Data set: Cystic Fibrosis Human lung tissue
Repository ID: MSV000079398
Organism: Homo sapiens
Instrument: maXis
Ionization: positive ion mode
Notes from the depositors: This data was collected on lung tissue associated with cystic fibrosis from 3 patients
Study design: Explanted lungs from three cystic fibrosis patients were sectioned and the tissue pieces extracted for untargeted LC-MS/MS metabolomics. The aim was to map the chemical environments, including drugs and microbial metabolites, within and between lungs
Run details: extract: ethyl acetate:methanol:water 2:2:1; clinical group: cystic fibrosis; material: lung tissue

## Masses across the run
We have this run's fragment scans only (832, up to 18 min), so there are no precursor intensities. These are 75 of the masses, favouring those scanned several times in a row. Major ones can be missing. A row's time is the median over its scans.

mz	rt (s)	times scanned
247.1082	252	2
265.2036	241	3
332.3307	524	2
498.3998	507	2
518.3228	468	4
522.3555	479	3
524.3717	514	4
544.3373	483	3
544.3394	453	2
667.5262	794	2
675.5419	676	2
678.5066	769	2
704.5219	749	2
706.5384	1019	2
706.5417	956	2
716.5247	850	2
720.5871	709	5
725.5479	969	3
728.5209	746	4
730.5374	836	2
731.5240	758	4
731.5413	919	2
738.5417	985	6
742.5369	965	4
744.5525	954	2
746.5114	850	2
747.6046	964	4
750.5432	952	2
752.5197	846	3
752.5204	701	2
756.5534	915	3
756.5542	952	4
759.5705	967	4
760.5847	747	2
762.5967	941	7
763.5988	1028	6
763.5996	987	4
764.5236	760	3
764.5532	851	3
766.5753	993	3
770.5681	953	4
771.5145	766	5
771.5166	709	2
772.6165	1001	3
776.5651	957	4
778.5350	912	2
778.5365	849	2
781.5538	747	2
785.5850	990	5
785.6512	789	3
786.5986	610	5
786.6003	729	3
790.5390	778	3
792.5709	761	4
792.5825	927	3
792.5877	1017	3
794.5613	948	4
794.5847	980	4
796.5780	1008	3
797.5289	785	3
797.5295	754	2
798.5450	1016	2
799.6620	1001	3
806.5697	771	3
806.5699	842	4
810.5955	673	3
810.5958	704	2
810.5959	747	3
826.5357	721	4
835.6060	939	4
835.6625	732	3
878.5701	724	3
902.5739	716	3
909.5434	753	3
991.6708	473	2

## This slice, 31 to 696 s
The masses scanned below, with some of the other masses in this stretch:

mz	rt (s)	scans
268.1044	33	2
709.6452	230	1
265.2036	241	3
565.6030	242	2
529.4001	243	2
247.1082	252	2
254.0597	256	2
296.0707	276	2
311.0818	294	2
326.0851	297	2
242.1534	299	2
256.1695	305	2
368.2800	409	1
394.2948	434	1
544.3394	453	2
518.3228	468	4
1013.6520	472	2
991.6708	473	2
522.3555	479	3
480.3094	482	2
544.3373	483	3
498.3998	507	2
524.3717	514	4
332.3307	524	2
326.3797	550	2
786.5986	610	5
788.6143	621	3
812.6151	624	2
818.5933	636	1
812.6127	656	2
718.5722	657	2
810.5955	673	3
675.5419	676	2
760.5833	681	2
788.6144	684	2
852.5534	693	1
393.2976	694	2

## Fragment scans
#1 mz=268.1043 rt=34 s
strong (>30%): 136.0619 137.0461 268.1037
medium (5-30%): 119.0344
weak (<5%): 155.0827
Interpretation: Likely Adenosine, Nc1ncnc2c1ncn2C1OC(CO)C(O)C1O (C10H13N5O4, [M+H]+). Confidence 0.84. Class: Purine nucleosides.
Candidates for C10H13N5O4 [M+H]+, with the chance of each:
  Adenosine, Nc1ncnc2c1ncn2C1OC(CO)C(O)C1O: 0.84
  other: 0.16
Peak formulas, by exact mass:
  268.1037 precursor
  137.0461 C5H5N4O+ (C5H9NO3 lost)
  136.0619 C5H6N5+ protonated adenine

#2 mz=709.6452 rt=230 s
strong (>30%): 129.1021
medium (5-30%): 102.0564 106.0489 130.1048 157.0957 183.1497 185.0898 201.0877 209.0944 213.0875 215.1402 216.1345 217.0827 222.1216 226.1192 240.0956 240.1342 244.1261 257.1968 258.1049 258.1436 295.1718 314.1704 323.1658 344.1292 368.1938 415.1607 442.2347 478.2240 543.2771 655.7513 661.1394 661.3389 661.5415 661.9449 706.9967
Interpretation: Low-mass fragments fit 106.0489 C3H8NO3+, 102.0564 C4H8NO2+. Tentative formulas, best first: C43H85N2O5+ 0.15.

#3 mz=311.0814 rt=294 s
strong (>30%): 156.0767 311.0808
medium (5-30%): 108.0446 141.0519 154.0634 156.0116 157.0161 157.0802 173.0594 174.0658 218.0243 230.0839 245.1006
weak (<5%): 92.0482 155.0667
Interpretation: Likely Sulfadimethoxine, COc1cc(NS(=O)(=O)c2ccc(N)cc2)nc(OC)n1 (C12H14N4O4S, [M+H]+). Confidence 0.78. Class: Benzene and substituted derivatives.
Candidates for C12H14N4O4S [M+H]+, with the chance of each:
  Sulfadimethoxine, COc1cc(NS(=O)(=O)c2ccc(N)cc2)nc(OC)n1: 0.78
  sulphamoprine, COc1cc(OC)nc(NS(=O)(=O)c2ccc(N)cc2)n1: 0.09
  Sulfadoxine, COc1ncnc(NS(=O)(=O)c2ccc(N)cc2)c1OC: 0.05
  other: 0.08
Peak formulas, by exact mass:
  311.0808 precursor
  245.1006 C12H13N4O2+ (H2O2S lost)
  218.0243 C6H8N3O4S+ (*S(=O)(=O)Nc1cc(OC)nc(OC)n1)
  174.0658 C9H8N3O+ (C3H7NO3S lost)
  156.0767 C6H10N3O2+ (*Nc1cc(OC)nc(OC)n1)
  156.0116 C6H6NO2S+ (*S(=O)(=O)c1ccc(N)cc1)
  108.0446 C6H6NO+
  92.0482 C6H6N+ (*c1ccc(N)cc1)

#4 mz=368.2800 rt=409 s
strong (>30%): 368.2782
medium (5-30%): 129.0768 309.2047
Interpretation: Tentative composition C21H38NO4+. Confidence 0.87. Class: Fatty Acyls. This scan alone may not settle the call.
Peak formulas, by exact mass:
  368.2782 precursor
  309.2047 C18H29O4+ (C3H9N lost)

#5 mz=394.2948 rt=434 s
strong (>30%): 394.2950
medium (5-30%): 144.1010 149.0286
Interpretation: Tentative composition C21H41NNaO4+. This ion alone may not settle the call. Confidence 0.77.
Peak formulas, by exact mass:
  394.2950 precursor
  144.1010 C7H14NO2+

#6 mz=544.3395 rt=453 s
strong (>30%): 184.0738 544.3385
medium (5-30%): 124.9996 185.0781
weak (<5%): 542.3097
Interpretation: Tentatively the lipid LPC 20:4 (C28H50NO7P, [M+H]+). Confidence 0.53.

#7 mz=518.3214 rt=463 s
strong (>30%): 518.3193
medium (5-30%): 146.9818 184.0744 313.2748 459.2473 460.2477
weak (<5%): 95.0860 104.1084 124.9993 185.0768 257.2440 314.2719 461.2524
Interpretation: Likely the lipid LPC 16:0 (C24H50NO7P, [M+Na]+). Confidence 0.70.
Peak formulas, by exact mass:
  518.3193 precursor
  459.2473 C21H41NaO7P+ (C3H9N lost)
  313.2748 C19H37O3+
  104.1084 C5H14NO+
  95.0860 C7H11+

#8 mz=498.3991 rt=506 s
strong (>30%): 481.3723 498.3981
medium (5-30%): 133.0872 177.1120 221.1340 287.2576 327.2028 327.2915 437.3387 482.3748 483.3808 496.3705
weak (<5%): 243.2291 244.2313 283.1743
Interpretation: Ion C25H56NO8+, likely [M+NH4]+ of C25H52O8; structure open. Confidence 0.89.
Candidates for C25H52O8 [M+NH4]+, with the chance of each:
  CCCCCCCCCCCOCCOCCOCCOCCOCCOCCOCCO: 0.50
  other: 0.50
Peak formulas, by exact mass:
  498.3981 precursor
  481.3723 C25H53O8+ (NH3 lost)
  327.2028 C14H31O8+ (C11H25N lost)
  283.1743 C12H27O7+
  243.2291 C15H31O2+
  177.1120 C8H17O4+
  133.0872 C6H13O3+

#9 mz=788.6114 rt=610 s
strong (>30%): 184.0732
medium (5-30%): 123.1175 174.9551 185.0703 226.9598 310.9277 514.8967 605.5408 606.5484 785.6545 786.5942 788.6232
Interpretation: Tentative composition C44H85NO8P+. What was isolated is the M+2 isotope of that ion. Confidence 0.80.

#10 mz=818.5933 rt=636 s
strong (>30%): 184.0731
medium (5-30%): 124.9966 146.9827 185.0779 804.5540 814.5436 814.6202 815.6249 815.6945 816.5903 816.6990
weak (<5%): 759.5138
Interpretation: Tentatively the lipid PC 36:2;O2 (C44H84NO10P, [M+H]+). The call may need more than this one scan. Confidence 0.51.
Peak formulas, by exact mass:
  759.5138 C41H76O10P+ (C3H9N lost)

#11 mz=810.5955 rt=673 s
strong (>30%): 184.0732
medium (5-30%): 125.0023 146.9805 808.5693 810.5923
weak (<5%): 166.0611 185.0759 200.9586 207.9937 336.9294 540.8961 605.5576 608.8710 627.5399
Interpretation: Ion C46H85NO8P+, likely [M+H]+ of C46H84NO8P; structure open. Confidence 0.82. Class: Glycerophospholipids. This scan alone may not settle the call.

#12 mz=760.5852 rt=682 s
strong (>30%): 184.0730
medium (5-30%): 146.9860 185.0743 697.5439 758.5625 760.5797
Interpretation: Ion C42H83NO8P+, likely [M+H]+ of C42H82NO8P; structure open. Confidence 0.90. Class: Glycerophospholipids.

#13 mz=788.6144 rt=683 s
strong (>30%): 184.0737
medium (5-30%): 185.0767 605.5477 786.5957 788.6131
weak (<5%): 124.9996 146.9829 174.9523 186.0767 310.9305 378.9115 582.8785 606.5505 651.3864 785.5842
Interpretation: Tentatively the lipid PC 36:1 (C44H86NO8P, [M+H]+). This scan alone may not settle the call. Confidence 0.50.

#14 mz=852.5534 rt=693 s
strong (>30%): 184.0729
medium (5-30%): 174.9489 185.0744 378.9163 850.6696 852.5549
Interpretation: Tentative composition C43H83NO13P+. This scan alone may not settle the call. Confidence 0.61.

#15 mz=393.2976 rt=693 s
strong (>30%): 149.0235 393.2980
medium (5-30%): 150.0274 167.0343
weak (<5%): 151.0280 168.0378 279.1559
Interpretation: Ion C22H42NaO4+, likely [M+Na]+ of C22H42O4; structure open.

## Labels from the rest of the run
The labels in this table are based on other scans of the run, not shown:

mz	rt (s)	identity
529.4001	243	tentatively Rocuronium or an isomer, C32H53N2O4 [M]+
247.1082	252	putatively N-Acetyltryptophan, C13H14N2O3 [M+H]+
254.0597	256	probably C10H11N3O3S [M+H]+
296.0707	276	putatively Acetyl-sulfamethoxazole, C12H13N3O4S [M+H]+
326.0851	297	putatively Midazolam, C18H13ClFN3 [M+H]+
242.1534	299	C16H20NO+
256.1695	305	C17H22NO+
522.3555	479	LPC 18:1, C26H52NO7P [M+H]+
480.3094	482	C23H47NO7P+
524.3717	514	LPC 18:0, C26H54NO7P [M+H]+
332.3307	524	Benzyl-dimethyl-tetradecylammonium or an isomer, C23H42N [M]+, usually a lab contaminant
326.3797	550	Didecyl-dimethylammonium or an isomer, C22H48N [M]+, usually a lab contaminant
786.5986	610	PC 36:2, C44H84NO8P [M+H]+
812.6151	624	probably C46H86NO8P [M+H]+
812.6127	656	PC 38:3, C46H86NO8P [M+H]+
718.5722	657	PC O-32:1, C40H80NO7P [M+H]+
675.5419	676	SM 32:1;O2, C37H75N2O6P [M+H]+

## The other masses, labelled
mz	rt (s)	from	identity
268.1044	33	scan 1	likely Adenosine, C10H13N5O4 [M+H]+
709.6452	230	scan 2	unknown
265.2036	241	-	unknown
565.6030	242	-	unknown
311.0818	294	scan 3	likely Sulfadimethoxine, C12H14N4O4S [M+H]+, often an added standard
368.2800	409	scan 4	tentatively C21H38NO4+
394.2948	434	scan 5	tentatively C21H41NNaO4+
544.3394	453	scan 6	tentatively LPC 20:4, C28H50NO7P [M+H]+
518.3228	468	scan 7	likely LPC 16:0, C24H50NO7P [M+Na]+
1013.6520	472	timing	probably [2M+Na]+ of the molecule that gives 518.3228 (likely LPC 16:0)
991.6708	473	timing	probably [2M+H]+ of the molecule that gives 518.3228 (likely LPC 16:0)
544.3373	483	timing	probably [M+Na]+ of the molecule that gives 522.3555 (LPC 18:1)
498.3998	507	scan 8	probably C25H52O8 [M+NH4]+
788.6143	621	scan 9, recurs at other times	perhaps an isotope peak of C44H85NO8P+ (perhaps background, or a peak's tail)
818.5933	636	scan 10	tentatively PC 36:2;O2, C44H84NO10P [M+H]+
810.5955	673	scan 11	probably C46H84NO8P [M+H]+
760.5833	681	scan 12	probably C42H82NO8P [M+H]+
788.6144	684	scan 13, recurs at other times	tentatively PC 36:1, C44H86NO8P [M+H]+ (perhaps background, or a peak's tail)
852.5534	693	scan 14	tentatively C43H83NO13P+
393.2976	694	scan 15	probably C22H42O4 [M+Na]+

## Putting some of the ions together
- At 468 s, 3 masses probably come from one molecule, likely LPC 16:0 (C24H50NO7P): 518.3228 [M+Na]+, 991.6708 [2M+H]+ and 1013.6520 [2M+Na]+.
- At 479 s, 2 masses probably come from one molecule, LPC 18:1 (C26H52NO7P): 522.3555 [M+H]+ and 544.3373 [M+Na]+.